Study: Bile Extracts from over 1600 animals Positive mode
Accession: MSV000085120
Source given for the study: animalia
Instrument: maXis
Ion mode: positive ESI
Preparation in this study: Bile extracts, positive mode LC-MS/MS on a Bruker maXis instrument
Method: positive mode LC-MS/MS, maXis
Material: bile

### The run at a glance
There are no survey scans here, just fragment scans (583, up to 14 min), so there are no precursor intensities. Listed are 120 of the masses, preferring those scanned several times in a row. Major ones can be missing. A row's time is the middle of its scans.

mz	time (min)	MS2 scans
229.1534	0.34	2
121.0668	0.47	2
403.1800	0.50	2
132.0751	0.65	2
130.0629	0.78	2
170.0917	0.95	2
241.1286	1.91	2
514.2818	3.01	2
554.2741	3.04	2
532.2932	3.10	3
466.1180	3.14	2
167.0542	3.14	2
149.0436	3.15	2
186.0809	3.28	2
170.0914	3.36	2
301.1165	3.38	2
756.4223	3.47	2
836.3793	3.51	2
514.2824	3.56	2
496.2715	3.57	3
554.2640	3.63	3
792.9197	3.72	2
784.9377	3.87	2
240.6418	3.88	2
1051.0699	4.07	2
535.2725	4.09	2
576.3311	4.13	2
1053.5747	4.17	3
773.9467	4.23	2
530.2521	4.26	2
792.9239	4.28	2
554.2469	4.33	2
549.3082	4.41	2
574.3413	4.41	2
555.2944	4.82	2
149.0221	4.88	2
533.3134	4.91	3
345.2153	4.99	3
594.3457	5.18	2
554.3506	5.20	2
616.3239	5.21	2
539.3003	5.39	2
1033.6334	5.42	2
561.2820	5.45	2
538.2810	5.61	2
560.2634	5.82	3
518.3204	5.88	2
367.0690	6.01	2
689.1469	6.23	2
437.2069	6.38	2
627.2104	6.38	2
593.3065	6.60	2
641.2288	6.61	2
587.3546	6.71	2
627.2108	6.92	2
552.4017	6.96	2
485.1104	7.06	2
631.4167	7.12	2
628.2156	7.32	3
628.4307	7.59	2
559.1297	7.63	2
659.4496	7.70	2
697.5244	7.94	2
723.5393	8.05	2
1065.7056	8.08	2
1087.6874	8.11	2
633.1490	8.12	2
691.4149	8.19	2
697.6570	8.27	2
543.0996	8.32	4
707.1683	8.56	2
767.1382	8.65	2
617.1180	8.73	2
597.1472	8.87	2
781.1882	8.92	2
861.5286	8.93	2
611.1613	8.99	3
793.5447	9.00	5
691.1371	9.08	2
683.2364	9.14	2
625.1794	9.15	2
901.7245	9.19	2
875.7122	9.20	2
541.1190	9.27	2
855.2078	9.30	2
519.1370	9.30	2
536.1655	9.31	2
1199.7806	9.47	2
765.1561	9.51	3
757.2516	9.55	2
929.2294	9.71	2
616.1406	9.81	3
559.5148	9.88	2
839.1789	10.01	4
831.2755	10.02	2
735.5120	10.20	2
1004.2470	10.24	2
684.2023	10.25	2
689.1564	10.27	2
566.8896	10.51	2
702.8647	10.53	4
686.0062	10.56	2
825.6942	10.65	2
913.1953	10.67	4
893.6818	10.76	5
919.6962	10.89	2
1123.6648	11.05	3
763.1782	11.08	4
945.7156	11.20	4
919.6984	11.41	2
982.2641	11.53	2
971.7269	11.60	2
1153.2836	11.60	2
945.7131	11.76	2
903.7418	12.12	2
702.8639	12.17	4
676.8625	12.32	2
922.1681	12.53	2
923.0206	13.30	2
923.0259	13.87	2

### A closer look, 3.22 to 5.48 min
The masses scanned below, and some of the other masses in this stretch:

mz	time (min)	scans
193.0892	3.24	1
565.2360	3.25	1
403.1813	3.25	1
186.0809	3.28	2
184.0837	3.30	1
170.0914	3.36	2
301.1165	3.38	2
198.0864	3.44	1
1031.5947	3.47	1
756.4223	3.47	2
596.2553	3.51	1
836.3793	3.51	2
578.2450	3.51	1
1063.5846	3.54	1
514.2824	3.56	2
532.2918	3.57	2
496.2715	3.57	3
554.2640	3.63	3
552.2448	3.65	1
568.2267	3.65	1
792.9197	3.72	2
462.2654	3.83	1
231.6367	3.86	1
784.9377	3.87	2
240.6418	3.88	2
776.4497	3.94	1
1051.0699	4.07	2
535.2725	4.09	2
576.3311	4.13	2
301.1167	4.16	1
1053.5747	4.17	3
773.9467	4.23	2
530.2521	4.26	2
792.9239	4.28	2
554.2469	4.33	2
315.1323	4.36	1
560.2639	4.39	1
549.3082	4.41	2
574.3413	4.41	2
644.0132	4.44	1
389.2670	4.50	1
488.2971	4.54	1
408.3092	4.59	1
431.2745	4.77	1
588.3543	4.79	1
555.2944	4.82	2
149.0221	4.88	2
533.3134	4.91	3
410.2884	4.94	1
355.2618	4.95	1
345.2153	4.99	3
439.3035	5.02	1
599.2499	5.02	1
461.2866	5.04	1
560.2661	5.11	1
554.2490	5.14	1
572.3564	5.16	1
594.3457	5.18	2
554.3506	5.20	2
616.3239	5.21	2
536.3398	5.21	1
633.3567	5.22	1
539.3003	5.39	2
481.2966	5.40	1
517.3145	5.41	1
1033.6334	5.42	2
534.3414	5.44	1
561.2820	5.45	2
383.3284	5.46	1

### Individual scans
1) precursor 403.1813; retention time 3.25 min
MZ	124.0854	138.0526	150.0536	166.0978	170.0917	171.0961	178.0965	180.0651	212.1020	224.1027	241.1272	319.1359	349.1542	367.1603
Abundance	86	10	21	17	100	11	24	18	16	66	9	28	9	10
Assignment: Precursor loses 2 H2O to 367.1603. No formula scored well. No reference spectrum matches.

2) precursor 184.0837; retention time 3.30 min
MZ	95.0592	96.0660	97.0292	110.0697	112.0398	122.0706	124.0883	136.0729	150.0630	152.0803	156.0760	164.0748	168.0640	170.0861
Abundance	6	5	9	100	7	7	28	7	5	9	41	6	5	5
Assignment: Low-mass fragments fit 112.0398 C5H6NO2+. No formula scored well. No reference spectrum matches.

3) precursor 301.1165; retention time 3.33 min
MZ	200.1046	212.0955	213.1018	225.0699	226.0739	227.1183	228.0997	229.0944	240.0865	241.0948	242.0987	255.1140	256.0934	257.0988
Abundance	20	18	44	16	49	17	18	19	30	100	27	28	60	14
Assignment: Likely formula C16H16N2O4 ([M+H]+, ion C16H17N2O4+). Confidence 0.73.
Fragment ions:
- 255.1140 C15H15N2O2+ loss of CH2O2
- 241.0948 C14H13N2O2+ loss of C2H4O2
- 229.0944 C13H13N2O2+ loss of C3H4O2
- 228.0997 C14H14NO2+ loss of C2H3NO2
- 227.1183 C14H15N2O+ loss of C2H2O3
- 213.1018 C13H13N2O+ loss of C3H4O3
- 200.1046 C13H14NO+ loss of C3H3NO3

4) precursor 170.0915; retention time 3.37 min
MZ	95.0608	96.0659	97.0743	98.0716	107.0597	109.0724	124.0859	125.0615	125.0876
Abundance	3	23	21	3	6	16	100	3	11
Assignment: 1-Methyl-L-histidine, C7H11N3O2, [M+H]+, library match (level 2). SMILES Cn1cnc(CC(N)C(=O)O)c1 The spectrum does not separate it from alpha-Methylhistidine (CC(N)(Cc1c[nH]cn1)C(=O)O). Class: Carboxylic acids and derivatives.
Fragment ions:
- 124.0859 C6H10N3+ loss of CH2O2
- 97.0743 C5H9N2+ loss of C2H3NO2

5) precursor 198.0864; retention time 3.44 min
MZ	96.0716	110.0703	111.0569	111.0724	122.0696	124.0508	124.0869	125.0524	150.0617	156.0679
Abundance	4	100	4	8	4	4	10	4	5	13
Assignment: Likely formula C8H11N3O3 ([M+H]+, ion C8H12N3O3+). Confidence 0.98. Class: Carboxylic acids and derivatives.
Ranked candidates for C8H11N3O3 [M+H]+:
- N-Acetylhistidine, CC(=O)NC(Cc1cnc[nH]1)C(=O)O, p=22%
- 2-acetamido-3-(1H-imidazol-2-yl)propanoic acid, CC(=O)NC(Cc1ncc[nH]1)C(=O)O (in silico), p=12%
- other, p=66%
Fragment ions:
- 124.0869 C6H10N3+ loss of C2H2O3
- 124.0508 C5H6N3O+ loss of C3H6O2
- 110.0703 C5H8N3+ loss of C3H4O3

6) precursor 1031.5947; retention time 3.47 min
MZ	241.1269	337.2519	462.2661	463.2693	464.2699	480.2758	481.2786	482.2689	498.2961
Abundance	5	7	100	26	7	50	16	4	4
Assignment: Composition C52H91N2O14S2+; not identified further. Confidence 1.00. Class: Steroids and steroid derivatives.

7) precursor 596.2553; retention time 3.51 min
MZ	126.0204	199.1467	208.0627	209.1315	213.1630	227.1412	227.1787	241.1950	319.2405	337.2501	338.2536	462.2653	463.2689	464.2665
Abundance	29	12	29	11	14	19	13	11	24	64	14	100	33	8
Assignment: [M+H]+ of C26H45NO10S2; a weak lead is 3-Sulfocholyltaurine, CC(CCC(=O)NCCS(=O)(=O)O)C1CCC2C3C(O)CC4CC(OS(=O)(=O)O)CCC4(C)C3CC(O)C12C or something close to it. Confidence 0.53. Class: Steroids and steroid derivatives.
Ranked candidates for C26H45NO10S2 [M+H]+:
- 3-Sulfocholyltaurine, CC(CCC(=O)NCCS(=O)(=O)O)C1CCC2C3C(O)CC4CC(OS(=O)(=O)O)CCC4(C)C3CC(O)C12C, p=40%
- CC(CCC(=O)NCCS(=O)(=O)O)C1CCC2C3C(OS(=O)(=O)O)CC4CC(O)CCC4(C)C3CC(O)C12C, p=13%
- CC(CCC(=O)NCCS(=O)(=O)O)C1CCC2C3C(OS(=O)(=O)O)C(O)C4CC(O)CCC4(C)C3CCC12C, p=6%
- other, p=41%
Fragment ions:
- 337.2501 C24H33O+
- 319.2405 C24H31+
- 241.1950 C18H25+
- 227.1787 C17H23+
- 227.1412 C16H19O+
- 213.1630 C16H21+
- 209.1315 C16H17+
- 208.0627 C7H14NO4S+
- 199.1467 C15H19+
- 126.0204 C2H8NO3S+

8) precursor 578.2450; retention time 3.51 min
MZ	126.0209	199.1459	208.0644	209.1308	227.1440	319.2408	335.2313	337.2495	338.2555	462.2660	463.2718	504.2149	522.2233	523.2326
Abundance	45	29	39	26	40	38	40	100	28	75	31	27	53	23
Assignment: Elutes with scan 7, and the two masses fit one molecule, C26H45NO10S2, as [M+H]+ there and [M+H-H2O]+ here. [M+H-H2O]+ of C26H45NO10S2; a weak lead is 3-Sulfocholyltaurine, CC(CCC(=O)NCCS(=O)(=O)O)C1CCC2C3C(O)CC4CC(OS(=O)(=O)O)CCC4(C)C3CC(O)C12C or something close to it. Confidence 0.51. Class: Steroids and steroid derivatives.
Ranked candidates:
- 3-Sulfocholyltaurine, CC(CCC(=O)NCCS(=O)(=O)O)C1CCC2C3C(O)CC4CC(OS(=O)(=O)O)CCC4(C)C3CC(O)C12C as [M+H-H2O]+, p=37%
- CC(CCC(=O)NCCS(=O)(=O)O)C1CCC2C3C(O)C=C4CC(OS(=O)(=O)O)CCC4(C)C3CCC12C as [M+H]+, p=6%
- CC(CCC(=O)NCCS(=O)(=O)O)C1CCC2C3C(OS(=O)(=O)O)CC4CC(O)CCC4(C)C3CC(O)C12C as [M+H-H2O]+, p=5%
- other, p=52%
Fragment ions:
- 337.2495 C24H33O+
- 319.2408 C24H31+
- 209.1308 C16H17+
- 208.0644 C7H14NO4S+
- 199.1459 C15H19+
- 126.0209 C2H8NO3S+

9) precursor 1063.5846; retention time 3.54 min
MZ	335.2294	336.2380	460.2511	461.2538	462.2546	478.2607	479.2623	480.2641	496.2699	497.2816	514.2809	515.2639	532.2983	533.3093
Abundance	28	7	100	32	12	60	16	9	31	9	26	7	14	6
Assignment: Likely formula C26H45NO8S ([2M+H]+, ion C52H91N2O16S2+). Confidence 0.90. Class: Steroids and steroid derivatives. Another ion of the same compound would help confirm this.

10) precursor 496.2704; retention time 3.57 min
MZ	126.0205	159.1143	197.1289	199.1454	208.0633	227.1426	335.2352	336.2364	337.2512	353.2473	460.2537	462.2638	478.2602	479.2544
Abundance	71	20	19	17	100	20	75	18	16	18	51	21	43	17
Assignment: Elutes with scan 9, and together they fit one molecule, C26H45NO8S, as [2M+H]+ there and [M+H-2H2O]+ here. So this ion is probably C26H42NO6S+.
Fragment ions:
- 478.2602 C26H40NO5S+ loss of H2O
- 460.2537 C26H38NO4S+ loss of 2 H2O
- 337.2512 C24H33O+
- 335.2352 C24H31O+
- 227.1426 C16H19O+
- 208.0633 C7H14NO4S+
- 126.0205 C2H8NO3S+

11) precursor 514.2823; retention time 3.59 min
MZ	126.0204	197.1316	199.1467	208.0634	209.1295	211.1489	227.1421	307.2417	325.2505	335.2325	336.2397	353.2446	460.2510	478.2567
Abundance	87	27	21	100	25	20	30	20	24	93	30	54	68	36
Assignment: Elutes with scan 9, and the two masses fit one molecule, C26H45NO8S, as [2M+H]+ there and [M+H-H2O]+ here. Going by this scan only: Tentatively 7-oxo-taurodeoxycholate, CC(CCC(=O)NCCS(=O)(=O)O)C1CCC2C3C(=O)CC4CC(O)CCC4(C)C3CC(O)C12C (C26H43NO7S, [M+H]+). Confidence 0.51. Class: Steroids and steroid derivatives.
Ranked candidates for C26H43NO7S [M+H]+:
- 7-oxo-taurodeoxycholate, CC(CCC(=O)NCCS(=O)(=O)O)C1CCC2C3C(=O)CC4CC(O)CCC4(C)C3CC(O)C12C, p=51%
- other, p=49%
Fragment ions:
- 478.2567 C26H40NO5S+ loss of 2 H2O
- 460.2510 C26H38NO4S+ loss of 3 H2O
- 353.2446 C24H33O2+
- 336.2397 C16H34NO6+ loss of C10H10OS
- 325.2505 C23H33O+
- 227.1421 C16H19O+
- 208.0634 C7H14NO4S+
- 199.1467 C15H19+
- 197.1316 C15H17+
- 126.0204 C2H8NO3S+

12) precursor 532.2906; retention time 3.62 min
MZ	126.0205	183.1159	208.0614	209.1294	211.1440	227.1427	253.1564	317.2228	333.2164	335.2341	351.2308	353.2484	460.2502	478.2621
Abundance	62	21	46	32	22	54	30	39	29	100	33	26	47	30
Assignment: Appears at about the same time as scan 9, and together they fit one molecule, C26H45NO8S, as [2M+H]+ there and [M+H]+ here. The ion is then C26H46NO8S+.
Ranked candidates for C26H45NO8S [M+H]+:
- CC(CCC(=O)NCCS(=O)(=O)O)C1CCC2(O)C3C(O)CC4CC(O)CC(O)C4(C)C3CCC12C, p=4%
- CC(CCC(=O)NCCS(=O)(=O)O)C1CCC2C3C(O)C(O)C4CC(O)CCC4(C)C3CC(O)C12C (in silico), p=3%
- CC(CCC(=O)NCCS(=O)(=O)O)C1CCC2C3C(O)CC4CC(O)CC(O)C4(C)C3CC(O)C12C (in silico), p=3%
- other, p=90%
Fragment ions:
- 478.2621 C26H40NO5S+ loss of 3 H2O
- 460.2502 C26H38NO4S+
- 351.2308 C24H31O2+
- 335.2341 C24H31O+
- 317.2228 C24H29+
- 253.1564 C18H21O+
- 227.1427 C16H19O+
- 183.1159 C14H15+
- 126.0205 C2H8NO3S+

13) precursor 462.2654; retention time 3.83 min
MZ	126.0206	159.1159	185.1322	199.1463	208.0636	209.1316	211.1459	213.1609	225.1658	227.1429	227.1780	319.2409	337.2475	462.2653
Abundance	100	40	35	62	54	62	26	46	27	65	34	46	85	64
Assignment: Ion formula probably C26H40NO4S+. Confidence 0.64.
Fragment ions:
- 462.2653 C26H40NO4S+ precursor
- 319.2409 C24H31+
- 227.1780 C17H23+
- 227.1429 C16H19O+
- 225.1658 C14H25S+
- 211.1459 C16H19+
- 209.1316 C16H17+
- 208.0636 C7H14NO4S+
- 199.1463 C15H19+
- 185.1322 C14H17+
- 159.1159 C12H15+
- 126.0206 C2H8NO3S+

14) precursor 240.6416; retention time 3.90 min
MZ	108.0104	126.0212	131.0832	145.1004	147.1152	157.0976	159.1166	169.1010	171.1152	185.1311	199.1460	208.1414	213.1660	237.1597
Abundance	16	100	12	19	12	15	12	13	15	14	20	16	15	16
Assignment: No formula scored well. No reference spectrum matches.

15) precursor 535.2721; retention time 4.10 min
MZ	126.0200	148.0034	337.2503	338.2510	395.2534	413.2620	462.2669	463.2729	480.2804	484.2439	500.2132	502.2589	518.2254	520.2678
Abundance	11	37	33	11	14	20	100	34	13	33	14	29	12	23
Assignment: Ion formula probably C27H44NaO7S+. Another ion of the same compound would help confirm this.

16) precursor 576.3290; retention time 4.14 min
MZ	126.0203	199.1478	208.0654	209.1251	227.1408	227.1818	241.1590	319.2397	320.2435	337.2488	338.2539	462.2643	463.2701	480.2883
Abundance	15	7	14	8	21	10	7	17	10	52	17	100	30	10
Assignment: Tentative formulas, best first: C26H52NNaO9P+, score 0.12. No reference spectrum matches.

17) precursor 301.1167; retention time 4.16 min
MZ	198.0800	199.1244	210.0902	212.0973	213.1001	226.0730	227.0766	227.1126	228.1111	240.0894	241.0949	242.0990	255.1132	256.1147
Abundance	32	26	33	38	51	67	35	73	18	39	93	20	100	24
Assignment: Likely formula C16H16N2O4 ([M+H]+, ion C16H17N2O4+). Confidence 0.83.
Fragment ions:
- 255.1132 C15H15N2O2+ loss of CH2O2
- 241.0949 C14H13N2O2+ loss of C2H4O2
- 213.1001 C13H13N2O+ loss of C3H4O3
- 210.0902 C14H12NO+ loss of C2H5NO3

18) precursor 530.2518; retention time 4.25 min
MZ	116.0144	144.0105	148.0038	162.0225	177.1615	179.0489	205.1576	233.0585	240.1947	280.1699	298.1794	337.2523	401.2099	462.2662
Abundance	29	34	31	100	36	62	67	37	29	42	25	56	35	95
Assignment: Precursor loses C5H7NO3 to 401.2099. No formula scored well. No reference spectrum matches.

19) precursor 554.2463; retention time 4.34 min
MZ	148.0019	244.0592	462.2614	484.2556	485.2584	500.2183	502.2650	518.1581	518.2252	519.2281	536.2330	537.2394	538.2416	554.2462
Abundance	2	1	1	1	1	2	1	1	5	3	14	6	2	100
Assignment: Precursor loses H2O to 536.2330, 2 H2O to 518.2252. No formula scored well. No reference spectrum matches.

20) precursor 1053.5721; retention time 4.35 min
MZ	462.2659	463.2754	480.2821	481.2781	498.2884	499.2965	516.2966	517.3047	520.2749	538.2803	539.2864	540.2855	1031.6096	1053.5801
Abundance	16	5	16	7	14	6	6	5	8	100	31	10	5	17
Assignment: Composition C52H90N2NaO14S2+; not identified further. Some main peaks are unassigned, so the spectrum may be mixed.

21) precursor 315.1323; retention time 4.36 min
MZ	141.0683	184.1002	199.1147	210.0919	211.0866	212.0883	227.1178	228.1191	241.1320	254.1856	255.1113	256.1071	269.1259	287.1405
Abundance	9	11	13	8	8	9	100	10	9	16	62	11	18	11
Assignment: Likely formula C17H18N2O4 ([M+H]+, ion C17H19N2O4+). Confidence 0.85.
Fragment ions:
- 269.1259 C16H17N2O2+ loss of CH2O2
- 255.1113 C15H15N2O2+ loss of C2H4O2
- 241.1320 C15H17N2O+ loss of C2H2O3
- 227.1178 C14H15N2O+ loss of C3H4O3
- 211.0866 C13H11N2O+ loss of C4H8O3
- 210.0919 C14H12NO+ loss of C3H7NO3
- 141.0683 C11H9+ loss of C6H10N2O4

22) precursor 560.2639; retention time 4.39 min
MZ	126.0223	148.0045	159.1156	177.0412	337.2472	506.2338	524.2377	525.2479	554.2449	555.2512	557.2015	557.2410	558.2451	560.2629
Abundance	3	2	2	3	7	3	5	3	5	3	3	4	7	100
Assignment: Precursor loses 3 H2O to 506.2338. No formula scored well. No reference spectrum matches.

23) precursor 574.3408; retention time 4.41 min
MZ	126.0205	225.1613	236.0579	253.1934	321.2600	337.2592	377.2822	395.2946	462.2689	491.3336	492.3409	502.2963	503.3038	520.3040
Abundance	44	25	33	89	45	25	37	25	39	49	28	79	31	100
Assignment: C29H51NO8S, [M+H]+: CC(CCC(O)C(C)C(=O)NCCS(=O)(=O)O)C1CCC2C3C(O)CC4CC(O)CCC4(C)C3CC(O)C12C or an isomer (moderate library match).
Fragment ions:
- 503.3038 C26H47O7S+ loss of C3H5NO
- 502.2963 C29H44NO4S+
- 377.2822 C27H37O+
- 253.1934 C19H25+
- 236.0579 C8H14NO5S+
- 225.1613 C17H21+
- 126.0205 C2H8NO3S+

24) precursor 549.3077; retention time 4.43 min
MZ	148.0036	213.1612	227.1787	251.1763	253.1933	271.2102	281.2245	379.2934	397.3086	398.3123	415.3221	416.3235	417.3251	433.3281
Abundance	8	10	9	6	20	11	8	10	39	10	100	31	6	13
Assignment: Ion formula probably C27H49O9S+. This scan alone may not settle the call. Confidence 0.89.
Fragment ions:
- 415.3221 C24H47O3S+ loss of C3H2O6
- 281.2245 C21H29+
- 271.2102 C16H31OS+
- 253.1933 C19H25+
- 251.1763 C19H23+
- 227.1787 C17H23+
- 213.1612 C16H21+

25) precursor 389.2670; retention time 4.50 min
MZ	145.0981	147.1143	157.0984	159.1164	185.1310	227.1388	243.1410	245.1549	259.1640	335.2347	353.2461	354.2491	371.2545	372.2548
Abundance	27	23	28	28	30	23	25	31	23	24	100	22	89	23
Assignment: Composition C24H37O4+; not identified further. This scan alone may not settle the call.

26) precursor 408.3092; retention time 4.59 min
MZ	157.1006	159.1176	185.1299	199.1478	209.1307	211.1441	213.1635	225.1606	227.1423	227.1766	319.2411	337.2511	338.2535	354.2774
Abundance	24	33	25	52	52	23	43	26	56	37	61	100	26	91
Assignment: Level 3: related to the [M+H]+ ion of glycocholic acid, CC(CCC(=O)NCC(=O)O)C1CCC2C3C(O)CC4CC(O)CCC4(C)C3CC(O)C12C, with -C2H2O2 (-58.0055 Da). So [M+H]+ of C24H41NO4. Treat the relationship as a lead only.
Fragment ions:
- 354.2774 C24H36NO+ loss of 3 H2O
- 337.2511 C24H33O+
- 319.2411 C24H31+
- 213.1635 C16H21+
- 209.1307 C16H17+
- 199.1478 C15H19+
- 159.1176 C12H15+
- 157.1006 C12H13+

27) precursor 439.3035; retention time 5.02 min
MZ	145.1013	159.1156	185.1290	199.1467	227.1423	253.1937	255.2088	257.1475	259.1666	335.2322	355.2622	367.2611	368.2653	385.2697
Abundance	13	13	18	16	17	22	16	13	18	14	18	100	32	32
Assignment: Likely formula C25H42O6 ([M+H]+, ion C25H43O6+). Confidence 0.92. Class: Steroids and steroid derivatives.
Ranked candidates for C25H42O6 [M+H]+:
- COC(=O)CCC(CO)C1CCC2C3C(O)CC4CC(O)CCC4(C)C3CC(O)C12C (in silico), p=7%
- COC(=O)CCC(C)C1CC(O)C2C3C(O)CC4CC(O)CCC4(C)C3CC(O)C12C, p=6%
- COC(=O)C(O)CC(C)C1CC(O)C2C3C(O)CC4CC(O)CCC4(C)C3CCC12C, p=5%
- other, p=82%
Fragment ions:
- 385.2697 C25H37O3+ loss of 3 H2O
- 367.2611 C25H35O2+
- 355.2622 C24H35O2+
- 227.1423 C16H19O+
- 199.1467 C15H19+
- 159.1156 C12H15+
- 145.1013 C11H13+

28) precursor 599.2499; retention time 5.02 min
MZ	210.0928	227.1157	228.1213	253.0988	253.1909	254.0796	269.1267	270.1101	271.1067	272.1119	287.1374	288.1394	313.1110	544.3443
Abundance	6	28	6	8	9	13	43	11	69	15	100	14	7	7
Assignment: Likely formula C33H34N4O7 ([M+H]+, ion C33H35N4O7+). Confidence 0.94. Class: Tetrapyrroles and derivatives.
Ranked candidates for C33H34N4O7 [M+H]+:
- C=CC1=C(C)C(=Cc2[nH]c(C(=O)c3[nH]c(C=C4NC(=O)C(C)=C4C=C)c(C)c3CCC(=O)O)c(CCC(=O)O)c2C)NC1=O, p=45%
- other, p=55%
Fragment ions:
- 313.1110 C12H17N4O6+
- 287.1374 C16H19N2O3+
- 271.1067 C15H15N2O3+
- 269.1267 C16H17N2O2+
- 254.0796 C15H12NO3+
- 253.1909 C14H25N2O2+
- 253.0988 C20H13+
- 227.1157 C14H15N2O+

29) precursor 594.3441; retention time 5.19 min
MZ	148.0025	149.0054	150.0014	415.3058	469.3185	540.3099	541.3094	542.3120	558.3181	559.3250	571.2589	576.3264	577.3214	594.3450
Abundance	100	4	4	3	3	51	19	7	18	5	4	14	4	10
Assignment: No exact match. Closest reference: (((3a,7a,14a)-3,7,14-trihydroxy-24-oxocholan-24-yl)amino)ethanesulfonic acid, CC(CCC(=O)NCCS(=O)(=O)O)C1CCC2(O)C3C(O)CC4CC(O)CCC4(C)C3CCC12C ([M+Na]+ 538.2809), shifted by +56.0626 (+C4H8). So [M+Na]+ of C30H53NO7S. Treat the relationship as a lead only.
Fragment ions:
- 594.3450 C30H53NNaO7S+ precursor
- 576.3264 C30H51NNaO6S+ loss of H2O

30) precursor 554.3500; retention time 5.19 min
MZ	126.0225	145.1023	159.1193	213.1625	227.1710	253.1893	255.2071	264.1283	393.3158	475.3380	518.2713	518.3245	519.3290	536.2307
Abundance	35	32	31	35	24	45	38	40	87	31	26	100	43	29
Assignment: Composition C30H52NO6S+; not identified further. Another ion of the same compound would help confirm this. Confidence 0.93.
Fragment ions:
- 518.3245 C30H48NO4S+ loss of 2 H2O
- 475.3380 C29H47O5+ loss of CH5NOS
- 213.1625 C16H21+
- 159.1193 C9H19S+
- 126.0225 C2H8NO3S+

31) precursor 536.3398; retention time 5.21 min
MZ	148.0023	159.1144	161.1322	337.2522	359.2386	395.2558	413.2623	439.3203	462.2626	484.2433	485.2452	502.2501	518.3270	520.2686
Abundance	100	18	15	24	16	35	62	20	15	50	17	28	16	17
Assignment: Precursor loses H2O to 518.3270. Low-mass fragments fit 161.1322 C12H17+. No formula scored well. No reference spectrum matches.

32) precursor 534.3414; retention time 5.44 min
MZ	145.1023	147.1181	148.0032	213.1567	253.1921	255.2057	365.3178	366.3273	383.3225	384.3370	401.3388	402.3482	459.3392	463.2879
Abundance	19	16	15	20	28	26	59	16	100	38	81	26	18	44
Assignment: Composition C27H52NO7S+; not identified further. Confidence 0.98. Class: Steroids and steroid derivatives.
Fragment ions:
- 463.2879 C27H43O4S+
- 253.1921 C19H25+

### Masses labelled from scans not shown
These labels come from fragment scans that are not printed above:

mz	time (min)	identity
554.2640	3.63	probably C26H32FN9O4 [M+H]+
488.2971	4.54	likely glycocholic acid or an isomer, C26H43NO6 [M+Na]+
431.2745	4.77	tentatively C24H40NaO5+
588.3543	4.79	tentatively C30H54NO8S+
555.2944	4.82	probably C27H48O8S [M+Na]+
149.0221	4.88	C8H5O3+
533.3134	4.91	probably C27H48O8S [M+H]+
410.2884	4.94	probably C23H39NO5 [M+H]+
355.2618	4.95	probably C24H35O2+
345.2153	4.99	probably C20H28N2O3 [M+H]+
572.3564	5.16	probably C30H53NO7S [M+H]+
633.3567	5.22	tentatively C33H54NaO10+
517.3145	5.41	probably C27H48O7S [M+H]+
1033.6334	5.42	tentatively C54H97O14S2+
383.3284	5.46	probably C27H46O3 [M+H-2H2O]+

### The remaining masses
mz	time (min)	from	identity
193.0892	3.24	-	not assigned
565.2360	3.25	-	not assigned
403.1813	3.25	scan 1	not assigned
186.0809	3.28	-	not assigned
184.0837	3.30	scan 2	not assigned
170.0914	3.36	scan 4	putatively 1-Methyl-L-histidine or an isomer, C7H11N3O2 [M+H]+
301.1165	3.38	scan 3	probably C16H16N2O4 [M+H]+
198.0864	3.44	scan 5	probably C8H11N3O3 [M+H]+
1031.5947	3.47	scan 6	C52H91N2O14S2+
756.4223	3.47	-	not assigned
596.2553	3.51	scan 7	tentatively 3-Sulfocholyltaurine or an isomer, C26H45NO10S2 [M+H]+
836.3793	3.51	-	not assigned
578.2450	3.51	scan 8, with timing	probably [M+H-H2O]+ of the molecule that gives 596.2553 (tentatively 3-Sulfocholyltaurine or an isomer)
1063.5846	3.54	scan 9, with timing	probably [2M+H]+ of the molecule that gives 532.2918 (C26H45NO8S)
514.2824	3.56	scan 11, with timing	tentatively 7-oxo-taurodeoxycholate, C26H43NO7S [M+H]+, though it may just be [M+H-H2O]+ of the molecule that gives 532.2918 (C26H45NO8S)
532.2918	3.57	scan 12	probably C26H45NO8S [M+H]+
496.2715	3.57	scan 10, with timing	probably [M+H-2H2O]+ of the molecule that gives 532.2918 (C26H45NO8S)
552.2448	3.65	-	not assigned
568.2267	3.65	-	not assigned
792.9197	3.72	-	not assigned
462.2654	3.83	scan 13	tentatively C26H40NO4S+
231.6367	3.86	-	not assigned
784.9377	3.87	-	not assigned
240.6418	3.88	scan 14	not assigned
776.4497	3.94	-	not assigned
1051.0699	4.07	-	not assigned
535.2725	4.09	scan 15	tentatively C27H44NaO7S+
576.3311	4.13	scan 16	not assigned
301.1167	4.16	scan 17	probably C16H16N2O4 [M+H]+
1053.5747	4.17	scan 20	probably C52H90N2NaO14S2+ (the spectrum may be mixed)
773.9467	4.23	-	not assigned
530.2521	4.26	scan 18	not assigned
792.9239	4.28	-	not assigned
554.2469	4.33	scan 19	not assigned
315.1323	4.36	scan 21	probably C17H18N2O4 [M+H]+
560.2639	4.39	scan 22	not assigned
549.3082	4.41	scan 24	tentatively C27H49O9S+
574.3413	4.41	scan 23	tentatively CC(CCC(O)C(C)C(=O)NCCS(=O)(=O)O)C1CCC2C3C(O)CC4CC(O)CCC4(C)C3CC(O)C12C or an isomer, C29H51NO8S [M+H]+
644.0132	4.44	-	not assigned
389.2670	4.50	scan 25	probably C24H37O4+
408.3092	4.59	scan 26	probably C24H41NO4 [M+H]+
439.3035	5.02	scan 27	probably C25H42O6 [M+H]+
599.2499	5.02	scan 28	probably C33H34N4O7 [M+H]+
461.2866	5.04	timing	probably [M+Na]+ of the molecule that gives 439.3035 (C25H42O6)
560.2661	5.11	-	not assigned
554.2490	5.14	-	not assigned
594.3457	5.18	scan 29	probably C30H53NO7S [M+Na]+
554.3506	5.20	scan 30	probably C30H52NO6S+
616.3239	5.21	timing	probably [M+2Na-H]+ of the molecule that gives 594.3457 (C30H53NO7S)
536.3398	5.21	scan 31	not assigned
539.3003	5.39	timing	probably [M+Na]+ of the molecule that gives 517.3145 (C27H48O7S)
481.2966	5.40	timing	probably [M+H-2H2O]+ of the molecule that gives 517.3145 (C27H48O7S)
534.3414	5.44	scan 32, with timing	probably [M+NH4]+ of the molecule that gives 517.3145 (C27H48O7S)
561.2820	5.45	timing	probably [M+2Na-H]+ of the molecule that gives 517.3145 (C27H48O7S)

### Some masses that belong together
- At 3.51 min, 2 masses probably come from one molecule, tentatively 3-Sulfocholyltaurine or an isomer (C26H45NO10S2): 596.2553 [M+H]+ and 578.2450 [M+H-H2O]+.
- At 3.57 min, 3 masses probably come from one molecule, C26H45NO8S: 532.2918 [M+H]+, 496.2715 [M+H-2H2O]+ and 1063.5846 [2M+H]+.
- At 5.02 min, 2 masses probably come from one molecule, C25H42O6: 439.3035 [M+H]+ and 461.2866 [M+Na]+.
- At 5.18 min, 2 masses probably come from one molecule, C30H53NO7S: 594.3457 [M+Na]+ and 616.3239 [M+2Na-H]+.
- At 5.41 min, 5 masses probably come from one molecule, C27H48O7S: 517.3145 [M+H]+, 539.3003 [M+Na]+, 534.3414 [M+NH4]+, 481.2966 [M+H-2H2O]+ and 561.2820 [M+2Na-H]+.